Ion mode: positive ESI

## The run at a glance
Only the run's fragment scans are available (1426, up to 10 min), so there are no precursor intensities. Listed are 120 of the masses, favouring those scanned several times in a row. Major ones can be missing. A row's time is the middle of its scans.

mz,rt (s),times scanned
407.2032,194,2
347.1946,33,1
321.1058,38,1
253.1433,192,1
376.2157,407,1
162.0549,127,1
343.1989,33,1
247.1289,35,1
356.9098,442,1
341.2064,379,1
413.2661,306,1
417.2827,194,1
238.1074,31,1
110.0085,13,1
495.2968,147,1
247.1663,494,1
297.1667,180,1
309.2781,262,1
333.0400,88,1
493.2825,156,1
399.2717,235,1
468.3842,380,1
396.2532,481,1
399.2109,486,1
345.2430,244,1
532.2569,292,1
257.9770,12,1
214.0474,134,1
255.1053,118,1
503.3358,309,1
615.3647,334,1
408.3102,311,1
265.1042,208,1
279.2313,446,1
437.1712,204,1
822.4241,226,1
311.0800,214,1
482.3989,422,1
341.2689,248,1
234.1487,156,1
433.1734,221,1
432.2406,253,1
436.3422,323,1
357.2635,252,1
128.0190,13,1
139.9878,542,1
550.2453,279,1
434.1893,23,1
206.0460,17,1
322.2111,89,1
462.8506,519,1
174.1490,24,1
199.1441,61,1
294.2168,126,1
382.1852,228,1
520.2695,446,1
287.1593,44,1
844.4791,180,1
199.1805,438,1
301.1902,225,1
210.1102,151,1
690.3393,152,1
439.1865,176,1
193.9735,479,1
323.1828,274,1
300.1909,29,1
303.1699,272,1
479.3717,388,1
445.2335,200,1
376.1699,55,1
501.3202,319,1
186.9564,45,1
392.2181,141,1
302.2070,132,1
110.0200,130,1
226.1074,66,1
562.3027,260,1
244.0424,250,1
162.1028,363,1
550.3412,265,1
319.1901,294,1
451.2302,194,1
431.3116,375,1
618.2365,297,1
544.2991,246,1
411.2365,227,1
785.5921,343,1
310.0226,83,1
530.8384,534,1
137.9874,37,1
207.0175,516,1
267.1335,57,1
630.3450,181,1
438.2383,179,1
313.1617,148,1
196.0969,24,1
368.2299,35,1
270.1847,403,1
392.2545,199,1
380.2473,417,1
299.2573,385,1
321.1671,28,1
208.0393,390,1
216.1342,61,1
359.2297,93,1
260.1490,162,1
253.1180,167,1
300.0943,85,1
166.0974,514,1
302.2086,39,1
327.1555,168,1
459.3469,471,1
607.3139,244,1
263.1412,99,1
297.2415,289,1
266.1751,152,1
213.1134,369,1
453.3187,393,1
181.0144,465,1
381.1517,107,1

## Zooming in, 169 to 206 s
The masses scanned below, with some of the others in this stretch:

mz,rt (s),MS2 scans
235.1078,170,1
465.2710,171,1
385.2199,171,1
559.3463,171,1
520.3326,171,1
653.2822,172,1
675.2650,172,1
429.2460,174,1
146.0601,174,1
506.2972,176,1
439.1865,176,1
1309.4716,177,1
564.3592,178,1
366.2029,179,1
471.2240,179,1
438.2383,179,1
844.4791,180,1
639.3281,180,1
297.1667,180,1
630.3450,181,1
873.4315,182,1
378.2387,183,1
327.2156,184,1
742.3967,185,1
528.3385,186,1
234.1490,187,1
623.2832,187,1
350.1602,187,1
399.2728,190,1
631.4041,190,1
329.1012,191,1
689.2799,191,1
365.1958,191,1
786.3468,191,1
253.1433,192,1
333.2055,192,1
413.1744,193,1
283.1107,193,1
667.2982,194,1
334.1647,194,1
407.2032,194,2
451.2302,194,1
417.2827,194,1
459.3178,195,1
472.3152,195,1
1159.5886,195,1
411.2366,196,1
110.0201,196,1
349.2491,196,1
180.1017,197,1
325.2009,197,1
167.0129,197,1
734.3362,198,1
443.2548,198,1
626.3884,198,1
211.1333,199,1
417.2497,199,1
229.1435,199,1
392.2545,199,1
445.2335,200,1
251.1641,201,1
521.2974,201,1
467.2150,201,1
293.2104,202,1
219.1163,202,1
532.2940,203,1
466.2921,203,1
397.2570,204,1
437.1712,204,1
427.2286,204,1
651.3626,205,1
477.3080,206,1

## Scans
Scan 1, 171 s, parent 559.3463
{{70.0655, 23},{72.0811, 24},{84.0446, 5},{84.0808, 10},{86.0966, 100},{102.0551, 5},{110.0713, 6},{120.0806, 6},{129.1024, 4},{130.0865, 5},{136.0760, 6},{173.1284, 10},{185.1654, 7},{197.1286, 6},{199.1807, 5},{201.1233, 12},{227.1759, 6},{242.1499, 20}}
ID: The ion is C25H47N6O8+. Likely class: Carboxylic acids and derivatives. This scan alone may not settle the call.
Peaks:
- m/z 70.0655 C4H8N+
- m/z 72.0811 C4H10N+
- m/z 84.0446 C4H6NO+
- m/z 84.0808 C5H10N+
- m/z 86.0966 C5H12N+
- m/z 102.0551 C4H8NO2+
- m/z 110.0713 C5H8N3+
- m/z 120.0806 C8H10N+
- m/z 129.1024 C6H13N2O+
- m/z 130.0865 C6H12NO2+
- m/z 136.0760 C8H10NO+
- m/z 173.1284 C8H17N2O2+
- m/z 185.1654 C10H21N2O+
- m/z 197.1286 C10H17N2O2+
- m/z 199.1807 C11H23N2O+
- m/z 201.1233 C9H17N2O3+
- m/z 227.1759 C12H23N2O2+
- m/z 242.1499 C11H20N3O3+

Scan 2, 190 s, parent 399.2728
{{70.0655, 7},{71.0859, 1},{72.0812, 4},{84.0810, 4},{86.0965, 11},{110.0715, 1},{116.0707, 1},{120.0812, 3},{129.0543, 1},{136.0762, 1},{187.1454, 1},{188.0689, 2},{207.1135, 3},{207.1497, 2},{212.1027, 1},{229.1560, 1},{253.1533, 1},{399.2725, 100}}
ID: Low-mass fragments fit 136.0762 C8H10NO+, 120.0812 C8H10N+, 116.0707 C5H10NO2+, 86.0965 C5H12N+, 84.0810 C5H10N+, 72.0812 C4H10N+, 71.0859 C5H11+, 70.0655 C4H8N+. Often a marker: 120.0812 (phenylalanine immonium), 86.0965 (leucine or isoleucine immonium), 84.0810 (lysine or pipecolate immonium); isomers are possible.

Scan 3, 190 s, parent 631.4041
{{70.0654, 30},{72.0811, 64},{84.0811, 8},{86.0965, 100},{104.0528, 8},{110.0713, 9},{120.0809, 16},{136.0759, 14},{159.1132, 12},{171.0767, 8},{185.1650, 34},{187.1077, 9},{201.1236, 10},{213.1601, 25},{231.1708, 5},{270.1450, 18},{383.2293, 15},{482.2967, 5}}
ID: Tentatively CC(C)CC(N)C(=O)NC(C(=O)NC(C(=O)NC(C(=O)NC(CO)C(=O)NC(CC(C)C)C(=O)O)C(C)C)C(C)O)C(C)C or a related isomer (C29H54N6O9, [M+H]+).
Peaks:
- m/z 70.0654 C4H8N+
- m/z 72.0811 C4H10N+
- m/z 84.0811 C5H10N+
- m/z 86.0965 C5H12N+
- m/z 110.0713 C5H8N3+
- m/z 120.0809 C8H10N+
- m/z 136.0759 C8H10NO+
- m/z 159.1132 C7H15N2O2+
- m/z 171.0767 C7H11N2O3+
- m/z 185.1650 C10H21N2O+
- m/z 187.1077 C8H15N2O3+
- m/z 201.1236 C9H17N2O3+
- m/z 213.1601 C11H21N2O2+
- m/z 231.1708 C11H23N2O3+
- m/z 270.1450 C12H20N3O4+
- m/z 482.2967 C23H40N5O6+

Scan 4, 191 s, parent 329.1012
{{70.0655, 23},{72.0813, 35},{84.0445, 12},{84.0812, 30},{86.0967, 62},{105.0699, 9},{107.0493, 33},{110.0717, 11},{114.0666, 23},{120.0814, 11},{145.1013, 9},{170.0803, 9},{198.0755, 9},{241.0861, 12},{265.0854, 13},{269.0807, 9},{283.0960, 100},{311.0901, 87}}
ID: Candidate ion formulas, none certain: C13H18ClN4O4+ 0.18. Losses from the precursor: H2O to 311.0901, CH2O2 to 283.0960, CH2O2 + H2O to 265.0854. Low-mass fragments fit 145.1013 C11H13+, 120.0814 C8H10N+, 107.0493 C7H7O+, 105.0699 C8H9+, 86.0967 C5H12N+, 84.0812 C5H10N+, 84.0445 C4H6NO+, 72.0813 C4H10N+, 70.0655 C4H8N+. Often a marker: 86.0967 (leucine or isoleucine immonium), 84.0812 (lysine or pipecolate immonium), 70.0655 (proline immonium); isomers are possible.

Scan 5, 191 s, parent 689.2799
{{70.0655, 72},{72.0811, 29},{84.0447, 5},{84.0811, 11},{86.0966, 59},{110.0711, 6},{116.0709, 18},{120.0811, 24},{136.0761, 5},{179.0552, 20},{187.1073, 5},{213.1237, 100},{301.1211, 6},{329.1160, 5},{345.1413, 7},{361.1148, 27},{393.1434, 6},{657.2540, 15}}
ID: Best ion formula, uncertain: C34H42N4NaO10+. This ion alone may not settle the call.
Peaks:
- m/z 70.0655 C4H8N+
- m/z 72.0811 C4H10N+
- m/z 84.0447 C4H6NO+
- m/z 84.0811 C5H10N+
- m/z 86.0966 C5H12N+
- m/z 110.0711 C5H8N3+
- m/z 116.0709 C5H10NO2+
- m/z 120.0811 C8H10N+
- m/z 136.0761 C8H10NO+
- m/z 179.0552 C6H11O6+
- m/z 187.1073 C8H15N2O3+
- m/z 213.1237 C10H17N2O3+
- m/z 657.2540 C33H38N4NaO9+

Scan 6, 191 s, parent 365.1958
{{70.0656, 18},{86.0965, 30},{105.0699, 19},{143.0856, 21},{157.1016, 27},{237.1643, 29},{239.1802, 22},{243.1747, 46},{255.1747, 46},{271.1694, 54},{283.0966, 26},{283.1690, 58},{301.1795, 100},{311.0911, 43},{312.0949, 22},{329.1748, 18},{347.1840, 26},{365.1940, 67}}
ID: Losses from the precursor: 2 H2O to 329.1748, CH2O2 + H2O to 301.1795. Low-mass fragments fit 157.1016 C12H13+, 143.0856 C11H11+, 105.0699 C8H9+, 86.0965 C5H12N+, 70.0656 C4H8N+. Often a marker: 86.0965 (leucine or isoleucine immonium), 70.0656 (proline immonium); isomers are possible.

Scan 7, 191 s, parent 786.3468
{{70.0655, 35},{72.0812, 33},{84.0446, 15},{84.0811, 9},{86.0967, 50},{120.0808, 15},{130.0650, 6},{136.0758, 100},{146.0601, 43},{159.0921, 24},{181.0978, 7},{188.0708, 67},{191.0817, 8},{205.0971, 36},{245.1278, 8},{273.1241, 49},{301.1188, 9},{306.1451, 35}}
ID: Low-mass fragments fit 159.0921 C10H11N2+, 130.0650 C9H8N+, 120.0808 C8H10N+, 86.0967 C5H12N+, 84.0811 C5H10N+, 84.0446 C4H6NO+, 72.0812 C4H10N+, 70.0655 C4H8N+. Often a marker: 159.0921 (tryptophan immonium), 120.0808 (phenylalanine immonium), 86.0967 (leucine or isoleucine immonium); isomers are possible.

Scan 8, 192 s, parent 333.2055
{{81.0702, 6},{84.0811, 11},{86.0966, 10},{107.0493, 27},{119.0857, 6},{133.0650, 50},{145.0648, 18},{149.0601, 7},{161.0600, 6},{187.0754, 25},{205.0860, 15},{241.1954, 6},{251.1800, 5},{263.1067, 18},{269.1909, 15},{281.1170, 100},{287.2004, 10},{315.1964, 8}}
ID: Losses from the precursor: CH2O2 to 287.2004, CH2O2 + H2O to 269.1909. Low-mass fragments fit 119.0857 C9H11+, 107.0493 C7H7O+, 86.0966 C5H12N+, 84.0811 C5H10N+, 81.0702 C6H9+.

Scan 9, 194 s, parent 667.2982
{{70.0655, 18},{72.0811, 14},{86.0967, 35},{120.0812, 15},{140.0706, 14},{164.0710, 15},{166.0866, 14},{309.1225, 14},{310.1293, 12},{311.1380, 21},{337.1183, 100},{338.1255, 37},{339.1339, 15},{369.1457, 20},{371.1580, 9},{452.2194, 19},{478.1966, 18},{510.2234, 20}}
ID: Best ion formula, uncertain: C34H43N4O10+. This scan alone may not settle the call.
Peaks:
- m/z 70.0655 C4H8N+
- m/z 72.0811 C4H10N+
- m/z 86.0967 C5H12N+
- m/z 120.0812 C8H10N+
- m/z 140.0706 C7H10NO2+
- m/z 164.0710 C9H10NO2+
- m/z 166.0866 C9H12NO2+
- m/z 309.1225 C18H17N2O3+
- m/z 310.1293 C15H20NO6+
- m/z 311.1380 C18H19N2O3+
- m/z 337.1183 C19H17N2O4+
- m/z 339.1339 C19H19N2O4+
- m/z 369.1457 C20H21N2O5+
- m/z 452.2194 C25H30N3O5+
- m/z 478.1966 C26H28N3O6+
- m/z 510.2234 C27H32N3O7+

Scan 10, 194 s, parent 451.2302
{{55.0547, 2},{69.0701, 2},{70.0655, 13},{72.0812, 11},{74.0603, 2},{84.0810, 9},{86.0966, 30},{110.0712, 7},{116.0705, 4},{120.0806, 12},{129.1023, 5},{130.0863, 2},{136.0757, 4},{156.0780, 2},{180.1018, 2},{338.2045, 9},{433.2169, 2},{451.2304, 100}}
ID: Candidate ion formulas, none certain: C20H31N6O6+ 0.31. Low-mass fragments fit 120.0806 C8H10N+, 116.0705 C5H10NO2+, 110.0712 C5H8N3+, 86.0966 C5H12N+, 84.0810 C5H10N+, 74.0603 C3H8NO+, 72.0812 C4H10N+, 70.0655 C4H8N+, 69.0701 C5H9+, 55.0547 C4H7+. Often a marker: 120.0806 (phenylalanine immonium), 110.0712 (histidine immonium), 86.0966 (leucine or isoleucine immonium); isomers are possible.

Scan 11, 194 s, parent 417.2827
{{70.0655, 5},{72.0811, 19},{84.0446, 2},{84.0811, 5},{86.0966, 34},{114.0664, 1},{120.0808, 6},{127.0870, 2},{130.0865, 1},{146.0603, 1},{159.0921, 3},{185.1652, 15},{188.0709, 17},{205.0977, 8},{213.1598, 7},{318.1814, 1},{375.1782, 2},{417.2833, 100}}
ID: Low-mass fragments fit 159.0921 C10H11N2+, 120.0808 C8H10N+, 86.0966 C5H12N+, 84.0811 C5H10N+, 84.0446 C4H6NO+, 72.0811 C4H10N+, 70.0655 C4H8N+. Often a marker: 120.0808 (phenylalanine immonium), 86.0966 (leucine or isoleucine immonium), 84.0811 (lysine or pipecolate immonium); isomers are possible.

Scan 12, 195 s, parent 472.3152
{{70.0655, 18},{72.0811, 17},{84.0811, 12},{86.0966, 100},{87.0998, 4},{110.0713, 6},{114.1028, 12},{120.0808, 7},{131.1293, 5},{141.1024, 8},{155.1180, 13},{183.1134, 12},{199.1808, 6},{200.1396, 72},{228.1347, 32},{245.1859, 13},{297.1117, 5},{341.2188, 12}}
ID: Ion C22H42N5O6+, likely [M+H]+ of C22H41N5O6; structure open.
Peaks:
- m/z 70.0655 C4H8N+
- m/z 72.0811 C4H10N+
- m/z 84.0811 C5H10N+
- m/z 86.0966 C5H12N+
- m/z 110.0713 C5H8N3+
- m/z 114.1028 C5H12N3+
- m/z 120.0808 C8H10N+
- m/z 131.1293 C5H15N4+
- m/z 141.1024 C7H13N2O+
- m/z 155.1180 C8H15N2O+
- m/z 183.1134 C9H15N2O2+
- m/z 199.1808 C11H23N2O+
- m/z 200.1396 C9H18N3O2+
- m/z 228.1347 C10H18N3O3+
- m/z 245.1859 C12H25N2O3+
- m/z 341.2188 C16H29N4O4+

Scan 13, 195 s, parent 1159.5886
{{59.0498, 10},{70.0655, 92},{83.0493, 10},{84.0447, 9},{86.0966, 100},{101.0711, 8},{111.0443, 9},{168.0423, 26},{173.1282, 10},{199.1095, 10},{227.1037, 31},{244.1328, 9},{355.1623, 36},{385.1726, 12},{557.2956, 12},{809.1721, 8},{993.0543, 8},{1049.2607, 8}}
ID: Low-mass fragments fit 111.0443 C6H7O2+, 101.0711 C4H9N2O+, 86.0966 C5H12N+, 84.0447 C4H6NO+, 83.0493 C5H7O+, 70.0655 C4H8N+, 59.0498 C3H7O+. Often a marker: 86.0966 (leucine or isoleucine immonium), 70.0655 (proline immonium); isomers are possible.

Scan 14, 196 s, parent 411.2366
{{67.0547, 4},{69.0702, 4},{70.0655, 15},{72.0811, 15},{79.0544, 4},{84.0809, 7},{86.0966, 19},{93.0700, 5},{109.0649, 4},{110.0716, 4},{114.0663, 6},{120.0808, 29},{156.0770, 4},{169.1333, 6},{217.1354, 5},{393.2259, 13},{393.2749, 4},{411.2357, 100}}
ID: Losses from the precursor: H2O to 393.2259. Low-mass fragments fit 120.0808 C8H10N+, 109.0649 C7H9O+, 93.0700 C7H9+, 86.0966 C5H12N+, 84.0809 C5H10N+, 79.0544 C6H7+, 72.0811 C4H10N+, 70.0655 C4H8N+, 69.0702 C5H9+, 67.0547 C5H7+. Often a marker: 120.0808 (phenylalanine immonium), 86.0966 (leucine or isoleucine immonium), 84.0809 (lysine or pipecolate immonium); isomers are possible.

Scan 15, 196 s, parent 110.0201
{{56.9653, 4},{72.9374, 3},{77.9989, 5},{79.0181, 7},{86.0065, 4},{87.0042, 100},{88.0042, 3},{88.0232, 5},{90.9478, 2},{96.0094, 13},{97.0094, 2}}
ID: Reads as inorganic or metal-containing ion.

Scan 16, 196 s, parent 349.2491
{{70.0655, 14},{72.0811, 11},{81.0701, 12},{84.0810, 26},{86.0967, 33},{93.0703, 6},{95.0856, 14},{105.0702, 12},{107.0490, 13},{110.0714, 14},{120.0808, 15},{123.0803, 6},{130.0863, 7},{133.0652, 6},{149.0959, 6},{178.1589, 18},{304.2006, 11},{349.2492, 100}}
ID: Best ion formula, uncertain: C20H33N2O3+.
Peaks:
- m/z 70.0655 C4H8N+
- m/z 72.0811 C4H10N+
- m/z 81.0701 C6H9+
- m/z 84.0810 C5H10N+
- m/z 86.0967 C5H12N+
- m/z 93.0703 C7H9+
- m/z 95.0856 C7H11+
- m/z 105.0702 C8H9+
- m/z 107.0490 C7H7O+
- m/z 120.0808 C8H10N+
- m/z 123.0803 C8H11O+
- m/z 130.0863 C6H12NO2+
- m/z 133.0652 C9H9O+
- m/z 149.0959 C10H13O+
- m/z 178.1589 C12H20N+
- m/z 349.2492 precursor

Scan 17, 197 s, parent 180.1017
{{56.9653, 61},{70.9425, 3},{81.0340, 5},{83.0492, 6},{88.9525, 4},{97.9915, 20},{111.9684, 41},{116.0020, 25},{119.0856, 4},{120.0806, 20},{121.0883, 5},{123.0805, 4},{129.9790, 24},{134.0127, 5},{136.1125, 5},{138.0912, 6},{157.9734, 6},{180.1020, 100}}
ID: The ion is C10H14NO2+. Much of the strong signal is not assigned to this ion.

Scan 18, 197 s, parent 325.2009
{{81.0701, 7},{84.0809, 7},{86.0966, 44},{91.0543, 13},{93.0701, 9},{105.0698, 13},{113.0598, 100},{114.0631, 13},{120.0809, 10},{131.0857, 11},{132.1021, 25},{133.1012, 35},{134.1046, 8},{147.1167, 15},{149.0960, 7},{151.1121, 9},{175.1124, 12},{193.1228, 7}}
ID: Low-mass fragments fit 151.1121 C10H15O+, 147.1167 C11H15+, 133.1012 C10H13+, 132.1021 C6H14NO2+, 131.0857 C10H11+, 120.0809 C8H10N+, 105.0698 C8H9+, 93.0701 C7H9+, 91.0543 C7H7+, 86.0966 C5H12N+, 84.0809 C5H10N+, 81.0701 C6H9+. Often a marker: 86.0966 (leucine or isoleucine immonium); isomers are possible.

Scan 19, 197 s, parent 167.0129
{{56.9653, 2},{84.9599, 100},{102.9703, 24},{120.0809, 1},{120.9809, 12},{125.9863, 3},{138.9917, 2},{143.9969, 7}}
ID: Reads as inorganic or metal-containing ion.

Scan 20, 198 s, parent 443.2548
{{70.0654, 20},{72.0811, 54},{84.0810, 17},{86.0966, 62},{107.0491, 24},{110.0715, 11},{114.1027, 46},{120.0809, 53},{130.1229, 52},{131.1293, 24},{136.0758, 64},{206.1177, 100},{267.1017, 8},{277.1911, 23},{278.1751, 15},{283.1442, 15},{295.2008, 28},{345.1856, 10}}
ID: Ion C25H35N2O5+, likely [M+H]+ of C25H34N2O5; structure open. This scan alone may not settle the call.
Candidates for C25H34N2O5 [M+H]+, with the chance of each:
- O=C(CCc1ccc(O)cc1)NCCCN(CCCCO)C(=O)CCc1ccc(O)cc1 (in silico) 0.11
- none of these 0.89
Peaks:
- m/z 70.0654 C4H8N+
- m/z 72.0811 C4H10N+
- m/z 84.0810 C5H10N+
- m/z 86.0966 C5H12N+
- m/z 107.0491 C7H7O+
- m/z 120.0809 C8H10N+
- m/z 130.1229 C7H16NO+
- m/z 136.0758 C8H10NO+
- m/z 206.1177 C12H16NO2+
- m/z 267.1017 C17H15O3+
- m/z 277.1911 C16H25N2O2+
- m/z 278.1751 C16H24NO3+
- m/z 283.1442 C17H19N2O2+
- m/z 295.2008 C16H27N2O3+
- m/z 345.1856 C24H25O2+

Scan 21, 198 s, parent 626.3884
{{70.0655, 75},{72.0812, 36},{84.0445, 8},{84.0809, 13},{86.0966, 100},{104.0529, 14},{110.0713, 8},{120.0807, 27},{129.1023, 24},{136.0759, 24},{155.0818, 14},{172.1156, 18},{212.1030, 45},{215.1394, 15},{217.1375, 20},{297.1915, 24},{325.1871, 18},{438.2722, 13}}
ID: Tentatively CCC(C)C(NC(=O)CNC(=O)C(CC(C)C)NC(=O)C1CCCN1)C(=O)NC(C(=O)NCC(=O)NCC(=O)O)C(C)CC or a related isomer (C29H51N7O8, [M+H]+). Likely class: Polypeptides.
Peaks:
- m/z 70.0655 C4H8N+
- m/z 72.0812 C4H10N+
- m/z 84.0445 C4H6NO+
- m/z 84.0809 C5H10N+
- m/z 86.0966 C5H12N+
- m/z 110.0713 C5H8N3+
- m/z 120.0807 C8H10N+
- m/z 129.1023 C6H13N2O+
- m/z 136.0759 C8H10NO+
- m/z 155.0818 C7H11N2O2+
- m/z 212.1030 C9H14N3O3+
- m/z 215.1394 C10H19N2O3+
- m/z 438.2722 C21H36N5O5+

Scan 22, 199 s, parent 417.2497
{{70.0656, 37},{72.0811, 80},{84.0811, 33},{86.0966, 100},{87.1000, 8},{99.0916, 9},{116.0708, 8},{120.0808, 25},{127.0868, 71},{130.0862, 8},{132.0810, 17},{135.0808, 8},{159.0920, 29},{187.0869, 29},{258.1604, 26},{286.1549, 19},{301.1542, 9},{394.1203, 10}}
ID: Tentatively CC(C)CC(NC(=O)C(N)C(C)C)C(=O)NC(Cc1c[nH]c2ccccc12)C(=O)O or a related isomer (C22H32N4O4, [M+H]+). Likely class: Polypeptides.
Candidates for C22H32N4O4 [M+H]+, with the chance of each:
- CC(C)CC(NC(=O)C(N)C(C)C)C(=O)NC(Cc1c[nH]c2ccccc12)C(=O)O 0.13
- CCC(C)C(NC(=O)C(N)C(C)C)C(=O)NC(Cc1c[nH]c2ccccc12)C(=O)O 0.05
- none of these 0.82
Peaks:
- m/z 70.0656 C4H8N+
- m/z 72.0811 C4H10N+
- m/z 84.0811 C5H10N+
- m/z 86.0966 C5H12N+
- m/z 99.0916 C5H11N2+
- m/z 116.0708 C5H10NO2+
- m/z 120.0808 C8H10N+
- m/z 127.0868 C6H11N2O+
- m/z 130.0862 C6H12NO2+
- m/z 132.0810 C9H10N+
- m/z 135.0808 C9H11O+
- m/z 159.0920 C10H11N2+
- m/z 187.0869 C11H11N2O+
- m/z 258.1604 C15H20N3O+
- m/z 286.1549 C16H20N3O2+
- m/z 301.1542 C17H21N2O3+

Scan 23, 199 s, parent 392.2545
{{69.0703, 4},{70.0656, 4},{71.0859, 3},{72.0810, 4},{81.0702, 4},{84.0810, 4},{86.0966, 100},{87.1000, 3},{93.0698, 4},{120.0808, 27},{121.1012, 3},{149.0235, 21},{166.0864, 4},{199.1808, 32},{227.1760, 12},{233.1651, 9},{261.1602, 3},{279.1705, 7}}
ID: Tentatively Leu-Leu-Phe, CC(C)CC(N)C(=O)NC(CC(C)C)C(=O)NC(Cc1ccccc1)C(=O)O or a related isomer (C21H33N3O4, [M+H]+). Likely class: Polypeptides.
Candidates for C21H33N3O4 [M+H]+, with the chance of each:
- Leu-Leu-Phe, CC(C)CC(N)C(=O)NC(CC(C)C)C(=O)NC(Cc1ccccc1)C(=O)O 0.21
- Ile-Leu-Phe, CCC(C)C(N)C(=O)NC(CC(C)C)C(=O)NC(Cc1ccccc1)C(=O)O 0.05
- Leu-Ile-Phe, CCC(C)C(NC(=O)C(N)CC(C)C)C(=O)NC(Cc1ccccc1)C(=O)O 0.05
- Ile-Ile-Phe, CCC(C)C(N)C(=O)NC(C(=O)NC(Cc1ccccc1)C(=O)O)C(C)CC 0.04
- none of these 0.65
Peaks:
- m/z 70.0656 C4H8N+
- m/z 86.0966 C5H12N+
- m/z 120.0808 C8H10N+
- m/z 149.0235 C8H5O3+
- m/z 166.0864 C9H12NO2+
- m/z 199.1808 C11H23N2O+
- m/z 227.1760 C12H23N2O2+
- m/z 233.1651 C14H21N2O+
- m/z 279.1705 C15H23N2O3+

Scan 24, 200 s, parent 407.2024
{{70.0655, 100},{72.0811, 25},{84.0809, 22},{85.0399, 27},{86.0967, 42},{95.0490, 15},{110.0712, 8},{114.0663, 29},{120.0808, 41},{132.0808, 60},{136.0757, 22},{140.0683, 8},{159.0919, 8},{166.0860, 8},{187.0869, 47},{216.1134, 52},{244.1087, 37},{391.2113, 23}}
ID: Best ion formula, uncertain: C16H28N6NaO5+. The call may need more than this one scan.
Peaks:
- m/z 70.0655 C4H8N+
- m/z 72.0811 C4H10N+
- m/z 84.0809 C5H10N+
- m/z 85.0399 C3H5N2O+
- m/z 86.0967 C5H12N+
- m/z 95.0490 C6H7O+
- m/z 110.0712 C5H8N3+
- m/z 114.0663 C4H8N3O+
- m/z 120.0808 C8H10N+
- m/z 132.0808 C9H10N+
- m/z 136.0757 C8H10NO+
- m/z 140.0683 C5H11NNaO2+
- m/z 159.0919 C10H11N2+
- m/z 166.0860 C9H12NO2+
- m/z 187.0869 C11H11N2O+
- m/z 216.1134 C12H14N3O+
- m/z 244.1087 C13H14N3O2+

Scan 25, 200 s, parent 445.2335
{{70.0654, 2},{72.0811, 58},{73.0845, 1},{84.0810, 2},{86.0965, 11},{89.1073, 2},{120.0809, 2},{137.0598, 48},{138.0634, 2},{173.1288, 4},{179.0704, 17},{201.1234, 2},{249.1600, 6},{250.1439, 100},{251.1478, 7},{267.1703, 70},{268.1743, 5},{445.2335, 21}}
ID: Tentatively JBIR-94, COc1cc(CCC(=O)NCCCCNC(=O)CCc2ccc(O)c(OC)c2)ccc1O (C24H32N2O6, [M+H]+). Likely class: Phenols.
Candidates for C24H32N2O6 [M+H]+, with the chance of each:
- JBIR-94, COc1cc(CCC(=O)NCCCCNC(=O)CCc2ccc(O)c(OC)c2)ccc1O 0.70
- none of these 0.30
Peaks:
- m/z 72.0811 C4H10N+
- m/z 86.0965 C5H12N+
- m/z 137.0598 C8H9O2+
- m/z 179.0704 C10H11O3+
- m/z 249.1600 C14H21N2O2+
- m/z 250.1439 C14H20NO3+
- m/z 267.1703 C14H23N2O3+
- m/z 445.2335 precursor

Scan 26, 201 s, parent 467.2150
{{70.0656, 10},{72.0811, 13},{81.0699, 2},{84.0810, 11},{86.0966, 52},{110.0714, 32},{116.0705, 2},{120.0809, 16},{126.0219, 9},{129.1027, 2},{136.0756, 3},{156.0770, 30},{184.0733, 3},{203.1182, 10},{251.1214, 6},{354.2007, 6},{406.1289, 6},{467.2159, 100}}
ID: Appears at about the same time as scan 25, and together they fit one molecule, C24H32N2O6, as [M+H]+ there and [M+Na]+ here. Tentatively JBIR-94, COc1cc(CCC(=O)NCCCCNC(=O)CCc2ccc(O)c(OC)c2)ccc1O (C24H32N2O6, [M+Na]+). This ion alone may not settle the call.
Peaks:
- m/z 70.0656 C4H8N+
- m/z 72.0811 C4H10N+
- m/z 81.0699 C6H9+
- m/z 84.0810 C5H10N+
- m/z 86.0966 C5H12N+
- m/z 116.0705 C5H10NO2+
- m/z 120.0809 C8H10N+
- m/z 129.1027 C6H13N2O+
- m/z 136.0756 C8H10NO+
- m/z 203.1182 C12H15N2O+
- m/z 467.2159 precursor

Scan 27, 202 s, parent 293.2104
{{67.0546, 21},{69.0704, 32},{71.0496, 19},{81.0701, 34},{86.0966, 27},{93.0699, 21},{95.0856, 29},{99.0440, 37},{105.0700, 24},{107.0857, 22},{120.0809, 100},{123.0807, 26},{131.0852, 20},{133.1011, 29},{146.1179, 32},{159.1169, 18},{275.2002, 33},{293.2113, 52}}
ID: Losses from the precursor: H2O to 275.2002. Low-mass fragments fit 159.1169 C12H15+, 133.1011 C10H13+, 131.0852 C10H11+, 123.0807 C8H11O+, 107.0857 C8H11+, 105.0700 C8H9+, 95.0856 C7H11+, 93.0699 C7H9+, 86.0966 C5H12N+, 81.0701 C6H9+, 71.0496 C4H7O+, 69.0704 C5H9+, 67.0546 C5H7+. Often a marker: 86.0966 (leucine or isoleucine immonium); isomers are possible.

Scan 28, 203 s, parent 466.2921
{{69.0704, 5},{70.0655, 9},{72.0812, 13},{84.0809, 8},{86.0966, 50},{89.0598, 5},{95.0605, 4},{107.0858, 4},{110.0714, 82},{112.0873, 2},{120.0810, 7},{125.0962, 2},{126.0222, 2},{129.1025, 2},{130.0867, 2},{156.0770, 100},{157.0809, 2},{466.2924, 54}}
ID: Best ion formula, uncertain: C24H40N3O6+.
Peaks:
- m/z 69.0704 C5H9+
- m/z 70.0655 C4H8N+
- m/z 72.0812 C4H10N+
- m/z 84.0809 C5H10N+
- m/z 86.0966 C5H12N+
- m/z 95.0605 C5H7N2+
- m/z 107.0858 C8H11+
- m/z 110.0714 C5H8N3+
- m/z 120.0810 C8H10N+
- m/z 156.0770 C6H10N3O2+
- m/z 466.2924 precursor

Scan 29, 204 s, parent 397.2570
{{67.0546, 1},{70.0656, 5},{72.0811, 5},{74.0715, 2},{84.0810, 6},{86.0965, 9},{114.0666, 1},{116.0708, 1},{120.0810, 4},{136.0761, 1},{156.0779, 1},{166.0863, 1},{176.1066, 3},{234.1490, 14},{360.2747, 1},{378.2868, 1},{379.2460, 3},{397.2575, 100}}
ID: Candidate ion formulas, none certain: C18H33N6O4+ 0.31. Losses from the precursor: H2O to 379.2460. Low-mass fragments fit 136.0761 C8H10NO+, 120.0810 C8H10N+, 116.0708 C5H10NO2+, 86.0965 C5H12N+, 84.0810 C5H10N+, 74.0715 C2H8N3+, 72.0811 C4H10N+, 70.0656 C4H8N+, 67.0546 C5H7+. Often a marker: 120.0810 (phenylalanine immonium), 86.0965 (leucine or isoleucine immonium), 84.0810 (lysine or pipecolate immonium); isomers are possible.

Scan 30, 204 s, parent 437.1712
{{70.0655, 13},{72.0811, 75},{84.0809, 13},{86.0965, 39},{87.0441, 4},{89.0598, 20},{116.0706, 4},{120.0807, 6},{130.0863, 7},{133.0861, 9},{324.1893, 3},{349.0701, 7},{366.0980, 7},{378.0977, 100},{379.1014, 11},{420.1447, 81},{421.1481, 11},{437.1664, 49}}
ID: Best ion formula, uncertain: C24H25N2O6+.
Peaks:
- m/z 70.0655 C4H8N+
- m/z 72.0811 C4H10N+
- m/z 84.0809 C5H10N+
- m/z 86.0965 C5H12N+
- m/z 116.0706 C5H10NO2+
- m/z 120.0807 C8H10N+
- m/z 130.0863 C6H12NO2+
- m/z 349.0701 C20H13O6+
- m/z 366.0980 C20H16NO6+
- m/z 378.0977 C21H16NO6+
- m/z 420.1447 C24H22NO6+
- m/z 437.1664 precursor

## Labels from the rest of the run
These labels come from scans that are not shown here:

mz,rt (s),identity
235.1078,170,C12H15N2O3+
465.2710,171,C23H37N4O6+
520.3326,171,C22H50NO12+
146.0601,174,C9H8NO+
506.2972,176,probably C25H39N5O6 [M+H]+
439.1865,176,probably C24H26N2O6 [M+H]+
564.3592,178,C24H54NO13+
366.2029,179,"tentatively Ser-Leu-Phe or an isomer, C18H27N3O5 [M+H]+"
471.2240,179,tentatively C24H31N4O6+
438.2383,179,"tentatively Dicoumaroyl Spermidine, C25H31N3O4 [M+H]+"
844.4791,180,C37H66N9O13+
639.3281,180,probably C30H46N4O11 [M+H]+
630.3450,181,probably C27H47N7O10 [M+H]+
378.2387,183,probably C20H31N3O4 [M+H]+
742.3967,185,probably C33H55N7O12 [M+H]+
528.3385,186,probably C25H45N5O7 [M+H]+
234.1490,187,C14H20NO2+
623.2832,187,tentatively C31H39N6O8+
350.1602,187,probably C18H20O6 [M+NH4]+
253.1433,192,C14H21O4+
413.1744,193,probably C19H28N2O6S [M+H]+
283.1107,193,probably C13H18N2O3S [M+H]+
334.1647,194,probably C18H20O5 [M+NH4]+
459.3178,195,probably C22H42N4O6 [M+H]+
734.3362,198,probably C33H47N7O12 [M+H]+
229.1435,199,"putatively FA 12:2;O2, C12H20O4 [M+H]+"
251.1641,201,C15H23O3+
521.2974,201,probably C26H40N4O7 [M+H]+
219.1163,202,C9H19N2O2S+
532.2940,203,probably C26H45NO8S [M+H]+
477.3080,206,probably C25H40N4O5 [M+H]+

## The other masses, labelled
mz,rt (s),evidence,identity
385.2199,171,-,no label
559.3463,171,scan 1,probably C25H47N6O8+
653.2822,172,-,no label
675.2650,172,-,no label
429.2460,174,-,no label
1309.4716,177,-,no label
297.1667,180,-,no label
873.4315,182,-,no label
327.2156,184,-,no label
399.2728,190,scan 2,no label
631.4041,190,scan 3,"tentatively CC(C)CC(N)C(=O)NC(C(=O)NC(C(=O)NC(C(=O)NC(CO)C(=O)NC(CC(C)C)C(=O)O)C(C)C)C(C)O)C(C)C or an isomer, C29H54N6O9 [M+H]+"
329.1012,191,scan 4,no label
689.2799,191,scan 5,tentatively C34H42N4NaO10+
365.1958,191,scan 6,no label
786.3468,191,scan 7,no label
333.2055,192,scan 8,no label
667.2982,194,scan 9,tentatively C34H43N4O10+
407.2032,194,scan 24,tentatively C16H28N6NaO5+
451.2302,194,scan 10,no label
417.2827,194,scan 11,no label
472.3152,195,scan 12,probably C22H41N5O6 [M+H]+
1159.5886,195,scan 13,no label
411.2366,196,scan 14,no label
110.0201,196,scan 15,probably an inorganic or metal-containing ion
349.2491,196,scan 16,tentatively C20H33N2O3+
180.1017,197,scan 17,probably C10H14NO2+ (the spectrum may be mixed)
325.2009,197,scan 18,no label
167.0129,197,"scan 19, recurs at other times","probably an inorganic or metal-containing ion (perhaps background, or a peak's tail)"
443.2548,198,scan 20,probably C25H34N2O5 [M+H]+
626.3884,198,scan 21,"tentatively CCC(C)C(NC(=O)CNC(=O)C(CC(C)C)NC(=O)C1CCCN1)C(=O)NC(C(=O)NCC(=O)NCC(=O)O)C(C)CC or an isomer, C29H51N7O8 [M+H]+"
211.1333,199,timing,probably [M+H-H2O]+ of the molecule that gives 229.1435 (putatively FA 12:2;O2)
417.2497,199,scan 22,"tentatively CC(C)CC(NC(=O)C(N)C(C)C)C(=O)NC(Cc1c[nH]c2ccccc12)C(=O)O or an isomer, C22H32N4O4 [M+H]+"
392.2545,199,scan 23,"tentatively Leu-Leu-Phe or an isomer, C21H33N3O4 [M+H]+"
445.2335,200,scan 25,"tentatively JBIR-94, C24H32N2O6 [M+H]+"
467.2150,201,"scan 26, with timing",probably [M+Na]+ of the molecule that gives 445.2335 (tentatively JBIR-94)
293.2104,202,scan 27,no label
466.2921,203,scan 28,tentatively C24H40N3O6+
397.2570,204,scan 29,no label
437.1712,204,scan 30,tentatively C24H25N2O6+
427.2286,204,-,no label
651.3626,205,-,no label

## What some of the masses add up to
- At 199 s, 2 masses probably come from one molecule, putatively FA 12:2;O2 (C12H20O4): 229.1435 [M+H]+ and 211.1333 [M+H-H2O]+.
- At 200 s, 2 masses probably come from one molecule, tentatively JBIR-94 (C24H32N2O6): 445.2335 [M+H]+ and 467.2150 [M+Na]+.